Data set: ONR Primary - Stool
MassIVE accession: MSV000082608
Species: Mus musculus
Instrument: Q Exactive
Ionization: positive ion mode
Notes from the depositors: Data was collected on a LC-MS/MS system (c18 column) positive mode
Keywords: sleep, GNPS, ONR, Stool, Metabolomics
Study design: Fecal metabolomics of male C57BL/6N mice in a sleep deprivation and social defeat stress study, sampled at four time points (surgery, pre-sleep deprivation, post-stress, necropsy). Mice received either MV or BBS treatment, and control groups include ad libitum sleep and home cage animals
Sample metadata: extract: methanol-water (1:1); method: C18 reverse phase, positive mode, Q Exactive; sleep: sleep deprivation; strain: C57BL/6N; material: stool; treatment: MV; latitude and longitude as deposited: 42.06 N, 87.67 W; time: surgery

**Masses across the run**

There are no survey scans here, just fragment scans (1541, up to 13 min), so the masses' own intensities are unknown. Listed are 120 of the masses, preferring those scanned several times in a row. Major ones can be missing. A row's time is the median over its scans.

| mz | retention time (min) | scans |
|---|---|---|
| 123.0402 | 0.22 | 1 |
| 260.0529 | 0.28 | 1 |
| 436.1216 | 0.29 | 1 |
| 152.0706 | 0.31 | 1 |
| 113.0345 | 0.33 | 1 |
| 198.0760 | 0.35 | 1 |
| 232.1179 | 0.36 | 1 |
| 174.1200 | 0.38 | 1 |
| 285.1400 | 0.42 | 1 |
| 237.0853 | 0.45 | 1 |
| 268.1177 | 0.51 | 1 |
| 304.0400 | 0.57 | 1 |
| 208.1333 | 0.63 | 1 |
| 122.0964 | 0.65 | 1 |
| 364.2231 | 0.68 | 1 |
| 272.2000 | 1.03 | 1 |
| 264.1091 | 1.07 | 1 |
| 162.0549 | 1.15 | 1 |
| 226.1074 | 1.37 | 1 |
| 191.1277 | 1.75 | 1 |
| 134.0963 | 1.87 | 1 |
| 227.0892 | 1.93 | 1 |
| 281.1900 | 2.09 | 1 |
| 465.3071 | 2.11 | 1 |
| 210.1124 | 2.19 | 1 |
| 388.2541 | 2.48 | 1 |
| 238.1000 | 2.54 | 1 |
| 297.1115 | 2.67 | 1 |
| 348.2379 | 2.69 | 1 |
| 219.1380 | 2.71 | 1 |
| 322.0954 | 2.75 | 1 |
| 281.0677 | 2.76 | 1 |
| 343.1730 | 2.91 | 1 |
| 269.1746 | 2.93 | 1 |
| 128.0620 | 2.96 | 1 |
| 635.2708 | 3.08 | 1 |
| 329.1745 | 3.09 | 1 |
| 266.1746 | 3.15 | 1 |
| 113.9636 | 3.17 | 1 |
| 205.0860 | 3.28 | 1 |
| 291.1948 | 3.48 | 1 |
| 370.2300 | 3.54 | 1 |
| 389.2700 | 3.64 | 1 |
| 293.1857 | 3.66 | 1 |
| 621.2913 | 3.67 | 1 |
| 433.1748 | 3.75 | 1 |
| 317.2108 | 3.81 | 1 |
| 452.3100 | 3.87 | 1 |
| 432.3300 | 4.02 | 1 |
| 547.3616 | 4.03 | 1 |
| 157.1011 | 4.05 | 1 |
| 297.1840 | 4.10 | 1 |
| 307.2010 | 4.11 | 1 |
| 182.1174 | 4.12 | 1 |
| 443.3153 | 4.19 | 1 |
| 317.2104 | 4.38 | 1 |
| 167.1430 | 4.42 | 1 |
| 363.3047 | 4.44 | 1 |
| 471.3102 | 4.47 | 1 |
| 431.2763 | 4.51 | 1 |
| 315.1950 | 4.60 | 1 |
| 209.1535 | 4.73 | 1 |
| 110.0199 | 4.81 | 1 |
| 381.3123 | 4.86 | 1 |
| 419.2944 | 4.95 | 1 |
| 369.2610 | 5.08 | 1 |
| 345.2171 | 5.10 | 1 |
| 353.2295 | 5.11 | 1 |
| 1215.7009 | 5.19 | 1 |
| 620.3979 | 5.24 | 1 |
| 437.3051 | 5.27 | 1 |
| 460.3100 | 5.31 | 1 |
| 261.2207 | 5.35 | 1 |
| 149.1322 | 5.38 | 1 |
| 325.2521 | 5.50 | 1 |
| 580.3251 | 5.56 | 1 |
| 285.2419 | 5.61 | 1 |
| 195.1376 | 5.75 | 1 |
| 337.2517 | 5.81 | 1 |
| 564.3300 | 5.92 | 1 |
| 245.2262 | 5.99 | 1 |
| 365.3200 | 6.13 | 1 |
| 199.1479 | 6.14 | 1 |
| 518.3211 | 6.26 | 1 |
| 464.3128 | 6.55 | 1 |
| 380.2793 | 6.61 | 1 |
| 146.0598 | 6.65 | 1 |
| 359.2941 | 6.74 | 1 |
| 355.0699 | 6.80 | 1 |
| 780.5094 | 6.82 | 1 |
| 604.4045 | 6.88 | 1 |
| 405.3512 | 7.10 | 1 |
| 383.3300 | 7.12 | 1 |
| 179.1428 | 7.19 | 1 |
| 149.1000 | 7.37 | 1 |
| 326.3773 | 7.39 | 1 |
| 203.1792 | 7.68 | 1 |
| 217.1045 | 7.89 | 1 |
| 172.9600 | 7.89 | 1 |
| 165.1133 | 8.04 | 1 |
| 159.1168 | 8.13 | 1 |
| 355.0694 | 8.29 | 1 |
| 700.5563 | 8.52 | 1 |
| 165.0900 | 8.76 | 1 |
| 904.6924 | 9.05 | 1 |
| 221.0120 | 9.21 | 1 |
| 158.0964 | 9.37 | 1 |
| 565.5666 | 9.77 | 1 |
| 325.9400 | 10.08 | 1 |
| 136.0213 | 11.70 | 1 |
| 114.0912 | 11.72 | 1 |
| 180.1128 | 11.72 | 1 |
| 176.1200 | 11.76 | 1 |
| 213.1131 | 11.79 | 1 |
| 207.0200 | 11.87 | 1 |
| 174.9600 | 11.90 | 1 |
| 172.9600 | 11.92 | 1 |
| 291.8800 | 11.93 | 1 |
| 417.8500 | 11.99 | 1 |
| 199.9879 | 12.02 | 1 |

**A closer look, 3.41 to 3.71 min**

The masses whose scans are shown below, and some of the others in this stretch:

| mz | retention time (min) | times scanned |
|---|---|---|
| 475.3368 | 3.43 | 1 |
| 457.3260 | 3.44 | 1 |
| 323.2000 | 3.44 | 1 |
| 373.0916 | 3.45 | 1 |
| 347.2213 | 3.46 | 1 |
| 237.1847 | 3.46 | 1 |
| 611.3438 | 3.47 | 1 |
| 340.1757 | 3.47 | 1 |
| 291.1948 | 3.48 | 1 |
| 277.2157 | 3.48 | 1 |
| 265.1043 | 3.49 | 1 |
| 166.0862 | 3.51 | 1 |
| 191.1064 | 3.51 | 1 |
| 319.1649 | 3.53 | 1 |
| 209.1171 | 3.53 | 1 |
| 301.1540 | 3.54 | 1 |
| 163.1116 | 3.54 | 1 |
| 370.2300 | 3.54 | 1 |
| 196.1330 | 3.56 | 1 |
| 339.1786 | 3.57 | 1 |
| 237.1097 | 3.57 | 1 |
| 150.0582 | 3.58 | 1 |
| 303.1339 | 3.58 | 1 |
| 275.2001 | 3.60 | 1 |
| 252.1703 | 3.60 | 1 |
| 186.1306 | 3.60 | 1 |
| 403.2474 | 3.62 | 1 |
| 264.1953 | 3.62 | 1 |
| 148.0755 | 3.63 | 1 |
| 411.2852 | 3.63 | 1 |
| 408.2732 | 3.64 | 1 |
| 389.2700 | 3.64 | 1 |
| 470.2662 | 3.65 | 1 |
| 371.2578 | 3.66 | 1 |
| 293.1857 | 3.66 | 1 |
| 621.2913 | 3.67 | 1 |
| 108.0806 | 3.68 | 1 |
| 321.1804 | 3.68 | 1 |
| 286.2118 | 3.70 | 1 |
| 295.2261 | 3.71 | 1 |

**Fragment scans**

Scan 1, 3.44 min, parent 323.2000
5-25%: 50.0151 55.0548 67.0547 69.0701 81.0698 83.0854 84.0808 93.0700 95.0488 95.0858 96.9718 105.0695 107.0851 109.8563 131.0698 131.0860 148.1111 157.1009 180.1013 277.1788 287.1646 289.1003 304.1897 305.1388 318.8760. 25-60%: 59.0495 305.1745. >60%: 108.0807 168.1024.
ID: Low-mass fragments fit 157.1009 C12H13+, 131.0860 C10H11+, 108.0807 C7H10N+, 107.0851 C8H11+, 105.0695 C8H9+, 95.0858 C7H11+, 93.0700 C7H9+, 84.0808 C5H10N+, 83.0854 C6H11+, 81.0698 C6H9+, 69.0701 C5H9+, 67.0547 C5H7+, 59.0495 C3H7O+, 55.0548 C4H7+.

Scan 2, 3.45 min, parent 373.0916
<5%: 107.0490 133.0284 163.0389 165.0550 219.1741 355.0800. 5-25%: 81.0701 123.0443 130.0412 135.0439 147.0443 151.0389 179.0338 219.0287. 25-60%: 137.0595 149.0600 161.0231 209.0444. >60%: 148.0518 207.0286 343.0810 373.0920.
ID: Ion C19H17O8+, likely [M+H]+ of C19H16O8; structure open. Confidence 1.00. Likely class: Coumarinolignans.
Possible structures for C19H16O8 [M+H]+ (probability): COc1c2c(cc3ccc(=O)oc13)OC(c1ccc(O)c(O)c1)C(CO)O2 0.14; COc1cc2ccc(=O)oc2c2c1OC(c1ccc(O)c(O)c1)C(CO)O2 (in silico) 0.05; COc1cc2ccc(=O)oc2c2c1OC(CO)C(c1ccc(O)c(O)c1)O2 (in silico) 0.03; not listed 0.78
Peak assignments: 81.0701 C6H9+; 107.0490 C7H7O+; 123.0443 C7H7O2+; 133.0284 C8H5O2+; 135.0439 C8H7O2+; 137.0595 C8H9O2+; 147.0443 C9H7O2+; 148.0518 C9H8O2+•; 149.0600 C9H9O2+; 151.0389 C8H7O3+; 161.0231 C9H5O3+; 163.0389 C9H7O3+; 165.0550 C9H9O3+; 179.0338 C9H7O4+; 207.0286 C10H7O5+; 209.0444 C10H9O5+; 219.0287 C11H7O5+; 343.0810 C18H15O7+ loss of CH2O; 355.0800 C19H15O7+ loss of H2O; 373.0920 C19H17O8+ precursor

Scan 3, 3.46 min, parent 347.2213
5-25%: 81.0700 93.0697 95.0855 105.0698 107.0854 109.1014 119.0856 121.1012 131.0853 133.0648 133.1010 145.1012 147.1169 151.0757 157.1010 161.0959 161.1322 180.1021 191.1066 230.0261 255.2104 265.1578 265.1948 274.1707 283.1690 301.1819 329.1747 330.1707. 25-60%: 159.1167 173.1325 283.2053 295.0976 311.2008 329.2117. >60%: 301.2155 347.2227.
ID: Ion C21H31O4+, likely [M+H]+ of C21H30O4; structure open. Confidence 0.79.
Peak assignments: 81.0700 C6H9+; 93.0697 C7H9+; 95.0855 C7H11+; 105.0698 C8H9+; 107.0854 C8H11+; 109.1014 C8H13+; 119.0856 C9H11+; 121.1012 C9H13+; 131.0853 C10H11+; 133.0648 C9H9O+; 133.1010 C10H13+; 145.1012 C11H13+; 147.1169 C11H15+; 151.0757 C9H11O2+; 157.1010 C12H13+; 159.1167 C12H15+; 161.0959 C11H13O+; 161.1322 C12H17+; 173.1325 C13H17+; 191.1066 C12H15O2+; 255.2104 C19H27+ loss of C2H4O4; 265.1578 C19H21O+; 265.1948 C20H25+; 274.1707 C21H22+•; 283.1690 C19H23O2+; 283.2053 C20H27O+ loss of CH2O2 + H2O; 301.2155 C20H29O2+ loss of CH2O2; 311.2008 C21H27O2+ loss of 2 H2O; 329.2117 C21H29O3+ loss of H2O; 347.2227 C21H31O4+ precursor

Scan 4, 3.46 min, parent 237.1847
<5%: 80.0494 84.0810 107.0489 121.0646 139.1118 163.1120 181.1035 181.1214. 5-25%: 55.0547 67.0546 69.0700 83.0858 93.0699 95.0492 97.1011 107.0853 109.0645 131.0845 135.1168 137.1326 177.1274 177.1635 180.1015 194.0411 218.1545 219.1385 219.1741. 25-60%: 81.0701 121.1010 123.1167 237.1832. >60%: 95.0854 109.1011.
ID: Ion C15H25O2+, likely [M+H]+ of C15H24O2; structure open. Confidence 0.85.
Peak assignments: 55.0547 C4H7+; 67.0546 C5H7+; 69.0700 C5H9+; 81.0701 C6H9+; 83.0858 C6H11+; 93.0699 C7H9+; 95.0492 C6H7O+; 95.0854 C7H11+; 97.1011 C7H13+; 107.0489 C7H7O+; 107.0853 C8H11+; 109.0645 C7H9O+; 109.1011 C8H13+; 121.0646 C8H9O+; 121.1010 C9H13+; 123.1167 C9H15+; 135.1168 C10H15+; 137.1326 C10H17+; 139.1118 C9H15O+ loss of C6H10O; 163.1120 C11H15O+ loss of C4H10O; 177.1274 C12H17O+ loss of C3H8O; 177.1635 C13H21+ loss of C2H4O2; 181.1214 C11H17O2+ loss of C4H8; 219.1741 C15H23O+ loss of H2O; 237.1832 C15H25O2+ precursor

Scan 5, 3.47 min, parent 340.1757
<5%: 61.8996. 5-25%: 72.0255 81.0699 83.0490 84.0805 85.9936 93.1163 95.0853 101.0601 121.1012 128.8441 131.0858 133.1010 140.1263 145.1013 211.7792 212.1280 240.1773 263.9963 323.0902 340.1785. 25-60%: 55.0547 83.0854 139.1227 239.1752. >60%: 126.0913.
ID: Low-mass fragments fit 145.1013 C11H13+, 139.1227 C8H15N2+, 133.1010 C10H13+, 131.0858 C10H11+, 126.0913 C7H12NO+, 121.1012 C9H13+, 101.0601 C5H9O2+, 95.0853 C7H11+, 84.0805 C5H10N+, 83.0854 C6H11+, 83.0490 C5H7O+, 81.0699 C6H9+, 55.0547 C4H7+.

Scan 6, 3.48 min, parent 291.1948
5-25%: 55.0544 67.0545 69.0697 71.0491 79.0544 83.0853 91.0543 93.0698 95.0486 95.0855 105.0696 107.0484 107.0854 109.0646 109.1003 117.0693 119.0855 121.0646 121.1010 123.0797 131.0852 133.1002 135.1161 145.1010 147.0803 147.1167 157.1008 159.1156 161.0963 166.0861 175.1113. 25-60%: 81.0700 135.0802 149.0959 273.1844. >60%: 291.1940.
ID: Ion formula C18H27O3+; adduct and structure open. Confidence 1.00.
Peak assignments: 55.0544 C4H7+; 67.0545 C5H7+; 69.0697 C5H9+; 71.0491 C4H7O+; 79.0544 C6H7+; 81.0700 C6H9+; 83.0853 C6H11+; 91.0543 C7H7+; 93.0698 C7H9+; 95.0486 C6H7O+; 95.0855 C7H11+; 105.0696 C8H9+; 107.0484 C7H7O+; 107.0854 C8H11+; 109.0646 C7H9O+; 109.1003 C8H13+; 117.0693 C9H9+; 119.0855 C9H11+; 121.0646 C8H9O+; 121.1010 C9H13+; 123.0797 C8H11O+; 131.0852 C10H11+; 133.1002 C10H13+; 135.0802 C9H11O+; 135.1161 C10H15+; 145.1010 C11H13+; 147.0803 C10H11O+; 147.1167 C11H15+; 149.0959 C10H13O+; 157.1008 C12H13+; 161.0963 C11H13O+; 175.1113 C12H15O+; 273.1844 C18H25O2+ loss of H2O; 291.1940 C18H27O3+ precursor

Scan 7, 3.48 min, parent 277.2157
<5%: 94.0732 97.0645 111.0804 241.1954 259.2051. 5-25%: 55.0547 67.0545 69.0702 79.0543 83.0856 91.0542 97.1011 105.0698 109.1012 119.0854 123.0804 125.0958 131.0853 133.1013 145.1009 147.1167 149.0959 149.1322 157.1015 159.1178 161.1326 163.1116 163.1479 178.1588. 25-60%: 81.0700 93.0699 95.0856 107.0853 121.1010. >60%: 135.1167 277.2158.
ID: Ion formula C18H29O2+; adduct and structure open. Confidence 1.00.
Peak assignments: 55.0547 C4H7+; 67.0545 C5H7+; 69.0702 C5H9+; 79.0543 C6H7+; 81.0700 C6H9+; 83.0856 C6H11+; 91.0542 C7H7+; 93.0699 C7H9+; 95.0856 C7H11+; 97.0645 C6H9O+; 97.1011 C7H13+; 105.0698 C8H9+; 107.0853 C8H11+; 109.1012 C8H13+; 111.0804 C7H11O+; 119.0854 C9H11+; 121.1010 C9H13+; 123.0804 C8H11O+; 125.0958 C8H13O+; 131.0853 C10H11+; 133.1013 C10H13+; 135.1167 C10H15+; 145.1009 C11H13+; 147.1167 C11H15+; 149.0959 C10H13O+; 149.1322 C11H17+; 161.1326 C12H17+; 163.1116 C11H15O+; 163.1479 C12H19+; 241.1954 C18H25+ loss of 2 H2O; 259.2051 C18H27O+ loss of H2O; 277.2158 C18H29O2+ precursor

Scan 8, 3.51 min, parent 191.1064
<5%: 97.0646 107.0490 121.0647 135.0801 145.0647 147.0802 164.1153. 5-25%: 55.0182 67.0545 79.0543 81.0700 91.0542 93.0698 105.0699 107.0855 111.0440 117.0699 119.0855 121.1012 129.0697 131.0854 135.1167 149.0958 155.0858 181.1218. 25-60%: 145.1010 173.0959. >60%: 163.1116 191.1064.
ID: Ion formula C12H15O2+; adduct and structure open. Confidence 1.00.
Peak assignments: 55.0182 C3H3O+; 67.0545 C5H7+; 79.0543 C6H7+; 81.0700 C6H9+; 91.0542 C7H7+; 93.0698 C7H9+ loss of C5H6O2; 97.0646 C6H9O+ loss of C6H6O; 105.0699 C8H9+ loss of C4H6O2; 107.0490 C7H7O+ loss of C5H8O; 107.0855 C8H11+ loss of C4H4O2; 111.0440 C6H7O2+ loss of C6H8; 117.0699 C9H9+ loss of C3H6O2; 119.0855 C9H11+ loss of C3H4O2; 121.0647 C8H9O+ loss of C4H6O; 121.1012 C9H13+ loss of C3H2O2; 129.0697 C10H9+ loss of C2H6O2; 131.0854 C10H11+ loss of C2H4O2; 135.0801 C9H11O+ loss of C3H4O; 135.1167 C10H15+ loss of C2O2; 145.0647 C10H9O+ loss of C2H6O; 145.1010 C11H13+ loss of CH2O2; 147.0802 C10H11O+ loss of C2H4O; 149.0958 C10H13O+ loss of C2H2O; 155.0858 C12H11+ loss of 2 H2O; 163.1116 C11H15O+ loss of CO; 173.0959 C12H13O+ loss of H2O; 191.1064 C12H15O2+ precursor

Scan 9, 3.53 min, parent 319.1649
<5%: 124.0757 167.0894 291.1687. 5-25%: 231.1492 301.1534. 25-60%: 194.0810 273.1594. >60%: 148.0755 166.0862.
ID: Ion C17H23N2O4+, likely [M+H]+ of C17H22N2O4; structure open. Confidence 0.96.
Peak assignments: 124.0757 C7H10NO+; 148.0755 C9H10NO+; 166.0862 C9H12NO2+; 194.0810 C10H12NO3+; 231.1492 C14H19N2O+ loss of C3H4O3; 273.1594 C16H21N2O2+ loss of CH2O2; 301.1534 C17H21N2O3+ loss of H2O

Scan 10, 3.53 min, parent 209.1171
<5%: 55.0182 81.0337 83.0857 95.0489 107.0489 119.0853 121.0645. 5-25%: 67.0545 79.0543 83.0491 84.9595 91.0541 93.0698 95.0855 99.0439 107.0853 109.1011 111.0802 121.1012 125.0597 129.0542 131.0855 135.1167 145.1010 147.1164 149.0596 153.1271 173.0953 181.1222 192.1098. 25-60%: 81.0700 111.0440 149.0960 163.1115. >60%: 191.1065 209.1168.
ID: Ion formula C12H17O3+; adduct and structure open. Confidence 1.00.
Peak assignments: 55.0182 C3H3O+; 67.0545 C5H7+; 79.0543 C6H7+; 81.0337 C5H5O+; 81.0700 C6H9+; 83.0491 C5H7O+; 83.0857 C6H11+; 91.0541 C7H7+; 93.0698 C7H9+; 95.0489 C6H7O+; 95.0855 C7H11+; 99.0439 C5H7O2+; 107.0489 C7H7O+; 107.0853 C8H11+; 109.1011 C8H13+; 111.0440 C6H7O2+ loss of C6H10O; 111.0802 C7H11O+ loss of C5H6O2; 119.0853 C9H11+ loss of C3H6O3; 121.0645 C8H9O+ loss of C4H8O2; 121.1012 C9H13+ loss of C3H4O3; 125.0597 C7H9O2+ loss of C5H8O; 129.0542 C6H9O3+ loss of C6H8; 131.0855 C10H11+ loss of C2H6O3; 135.1167 C10H15+ loss of C2H2O3; 145.1010 C11H13+ loss of CH2O2 + H2O; 147.1164 C11H15+ loss of CH2O3; 149.0596 C9H9O2+ loss of C3H8O; 149.0960 C10H13O+ loss of C2H4O2; 153.1271 C10H17O+ loss of C2O2; 163.1115 C11H15O+ loss of CH2O2; 173.0953 C12H13O+ loss of 2 H2O; 181.1222 C11H17O2+ loss of CO; 191.1065 C12H15O2+ loss of H2O; 209.1168 C12H17O3+ precursor

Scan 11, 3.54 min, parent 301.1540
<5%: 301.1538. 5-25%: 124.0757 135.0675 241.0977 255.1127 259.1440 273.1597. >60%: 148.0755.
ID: Appears at about the same time as scan 9, and together they fit one molecule, C17H22N2O4, as [M+H]+ there and [M+H-H2O]+ here. The ion is then C17H21N2O3+.
Peak assignments: 124.0757 C7H10NO+; 148.0755 C9H10NO+; 241.0977 C14H13N2O2+ loss of C3H8O; 255.1127 C15H15N2O2+ loss of C2H6O; 259.1440 C15H19N2O2+ loss of C2H2O; 273.1597 C16H21N2O2+ loss of CO; 301.1538 C17H21N2O3+ precursor

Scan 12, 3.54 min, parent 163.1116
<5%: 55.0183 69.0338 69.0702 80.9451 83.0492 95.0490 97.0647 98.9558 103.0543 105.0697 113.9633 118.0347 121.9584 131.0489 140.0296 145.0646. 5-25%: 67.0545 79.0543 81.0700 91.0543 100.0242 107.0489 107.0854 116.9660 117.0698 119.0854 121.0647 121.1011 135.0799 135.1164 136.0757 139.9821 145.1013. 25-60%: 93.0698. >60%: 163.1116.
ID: Ion formula C11H15O+; adduct and structure open. Confidence 1.00.
Peak assignments: 55.0183 C3H3O+; 67.0545 C5H7+ loss of C6H8O; 69.0338 C4H5O+ loss of C7H10; 69.0702 C5H9+ loss of C6H6O; 79.0543 C6H7+ loss of C5H8O; 81.0700 C6H9+ loss of C5H6O; 83.0492 C5H7O+ loss of C6H8; 91.0543 C7H7+ loss of C4H8O; 93.0698 C7H9+ loss of C4H6O; 95.0490 C6H7O+ loss of C5H8; 97.0647 C6H9O+ loss of C5H6; 103.0543 C8H7+ loss of C3H8O; 105.0697 C8H9+ loss of C3H6O; 107.0489 C7H7O+ loss of C4H8; 107.0854 C8H11+ loss of C3H4O; 117.0698 C9H9+ loss of C2H6O; 119.0854 C9H11+ loss of C2H4O; 121.0647 C8H9O+ loss of C3H6; 121.1011 C9H13+ loss of C2H2O; 135.0799 C9H11O+ loss of C2H4; 135.1164 C10H15+ loss of CO; 145.1013 C11H13+ loss of H2O; 163.1116 C11H15O+ precursor

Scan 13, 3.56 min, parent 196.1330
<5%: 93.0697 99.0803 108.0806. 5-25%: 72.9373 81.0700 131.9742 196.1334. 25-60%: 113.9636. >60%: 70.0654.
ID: Ion formula C11H18NO2+; adduct and structure open. Confidence 0.99.
Possible structures for C11H19NO3 [M+H-H2O]+ (probability): 1-(4-methylpentanoyl)pyrrolidine-2-carboxylic acid, CC(C)CCC(=O)N1CCCC1C(=O)O (in silico) 0.08; 1-hexanoylpyrrolidine-2-carboxylic acid, CCCCCC(=O)N1CCCC1C(=O)O 0.06; not listed 0.86
Peak assignments: 70.0654 C4H8N+; 81.0700 C6H9+; 93.0697 C7H9+; 99.0803 C6H11O+ loss of C5H7NO; 108.0806 C7H10N+ loss of C4H8O2; 196.1334 C11H18NO2+ precursor

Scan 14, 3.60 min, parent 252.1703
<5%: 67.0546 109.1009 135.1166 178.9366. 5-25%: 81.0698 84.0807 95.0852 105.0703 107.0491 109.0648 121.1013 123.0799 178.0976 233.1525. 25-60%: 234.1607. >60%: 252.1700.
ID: Best ion formula, uncertain: C13H22N3O2+. Confidence 0.68.
Peak assignments: 67.0546 C5H7+; 81.0698 C6H9+; 84.0807 C5H10N+; 95.0852 C7H11+; 105.0703 C8H9+; 107.0491 C7H7O+; 109.0648 C7H9O+; 109.1009 C8H13+; 121.1013 C9H13+; 123.0799 C8H11O+; 135.1166 C10H15+; 178.0976 C9H12N3O+ loss of C4H10O; 233.1525 C13H19N3O+•; 234.1607 C13H20N3O+ loss of H2O; 252.1700 C13H22N3O2+ precursor

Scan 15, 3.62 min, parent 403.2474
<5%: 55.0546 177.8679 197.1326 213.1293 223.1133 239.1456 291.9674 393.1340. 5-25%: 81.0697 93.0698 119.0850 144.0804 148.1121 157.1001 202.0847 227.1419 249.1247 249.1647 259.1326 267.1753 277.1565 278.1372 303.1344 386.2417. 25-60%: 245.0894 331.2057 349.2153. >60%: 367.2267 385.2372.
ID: Ion formula C24H35O5+; adduct and structure open. Confidence 1.00. Likely class: Steroids and steroid derivatives.
Peak assignments: 55.0546 C4H7+; 81.0697 C6H9+; 93.0698 C7H9+; 119.0850 C9H11+; 197.1326 C15H17+; 227.1419 C16H19O+; 259.1326 C16H19O3+; 267.1753 C19H23O+; 331.2057 C24H27O+; 349.2153 C24H29O2+ loss of 3 H2O; 367.2267 C24H31O3+ loss of 2 H2O; 385.2372 C24H33O4+ loss of H2O

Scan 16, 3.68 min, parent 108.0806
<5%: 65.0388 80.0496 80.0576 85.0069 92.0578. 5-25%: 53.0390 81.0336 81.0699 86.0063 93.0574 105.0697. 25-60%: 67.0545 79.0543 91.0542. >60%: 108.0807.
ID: Ion formula C7H10N+; adduct and structure open. Confidence 1.00.
Peak assignments: 53.0390 C4H5+ loss of C3H5N; 65.0388 C5H5+ loss of C2H5N; 67.0545 C5H7+ loss of C2H3N; 79.0543 C6H7+ loss of CH3N; 80.0496 C5H6N+ loss of C2H4; 81.0699 C6H9+ loss of HCN; 91.0542 C7H7+ loss of NH3; 108.0807 C7H10N+ precursor

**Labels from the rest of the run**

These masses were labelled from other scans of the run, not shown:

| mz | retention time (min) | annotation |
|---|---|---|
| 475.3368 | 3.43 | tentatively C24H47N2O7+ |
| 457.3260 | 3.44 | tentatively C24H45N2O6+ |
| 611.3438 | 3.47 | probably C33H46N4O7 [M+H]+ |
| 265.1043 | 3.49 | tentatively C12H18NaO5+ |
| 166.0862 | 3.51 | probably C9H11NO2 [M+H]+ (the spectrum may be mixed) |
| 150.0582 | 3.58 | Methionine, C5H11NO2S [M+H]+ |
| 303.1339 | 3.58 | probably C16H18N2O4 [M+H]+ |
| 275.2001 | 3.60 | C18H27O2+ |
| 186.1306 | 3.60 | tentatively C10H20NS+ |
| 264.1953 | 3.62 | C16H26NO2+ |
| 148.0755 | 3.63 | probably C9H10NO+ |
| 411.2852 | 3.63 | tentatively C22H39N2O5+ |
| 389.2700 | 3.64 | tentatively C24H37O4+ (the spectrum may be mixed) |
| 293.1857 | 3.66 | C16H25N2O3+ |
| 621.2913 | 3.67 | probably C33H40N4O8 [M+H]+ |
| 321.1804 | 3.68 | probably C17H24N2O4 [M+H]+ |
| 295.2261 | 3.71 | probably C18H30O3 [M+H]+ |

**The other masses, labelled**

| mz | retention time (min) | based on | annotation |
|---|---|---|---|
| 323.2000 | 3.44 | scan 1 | unknown |
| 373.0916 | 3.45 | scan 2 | probably C19H16O8 [M+H]+ |
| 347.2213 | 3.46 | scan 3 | probably C21H30O4 [M+H]+ |
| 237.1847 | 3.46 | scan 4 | probably C15H24O2 [M+H]+ |
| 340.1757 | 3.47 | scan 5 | unknown |
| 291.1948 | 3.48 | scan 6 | C18H27O3+ |
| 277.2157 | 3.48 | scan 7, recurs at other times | C18H29O2+ (perhaps background, or a peak's tail) |
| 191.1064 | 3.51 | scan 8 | C12H15O2+ |
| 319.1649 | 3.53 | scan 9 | probably C17H22N2O4 [M+H]+ |
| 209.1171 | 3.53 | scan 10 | C12H17O3+ |
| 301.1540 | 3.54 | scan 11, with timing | probably [M+H-H2O]+ of the molecule that gives 319.1649 (C17H22N2O4) |
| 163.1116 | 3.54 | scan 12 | C11H15O+ |
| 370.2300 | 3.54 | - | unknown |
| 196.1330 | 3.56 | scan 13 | C11H18NO2+ |
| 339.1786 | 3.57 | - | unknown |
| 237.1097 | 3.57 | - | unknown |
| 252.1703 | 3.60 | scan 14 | tentatively C13H22N3O2+ |
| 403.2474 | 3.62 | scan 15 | C24H35O5+ |
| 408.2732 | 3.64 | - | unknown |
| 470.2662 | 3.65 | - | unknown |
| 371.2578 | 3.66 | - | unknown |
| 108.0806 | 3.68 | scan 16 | C7H10N+ |
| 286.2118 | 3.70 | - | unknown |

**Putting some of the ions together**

- At 3.53 min, 2 masses probably come from one molecule, C17H22N2O4: 319.1649 [M+H]+ and 301.1540 [M+H-H2O]+.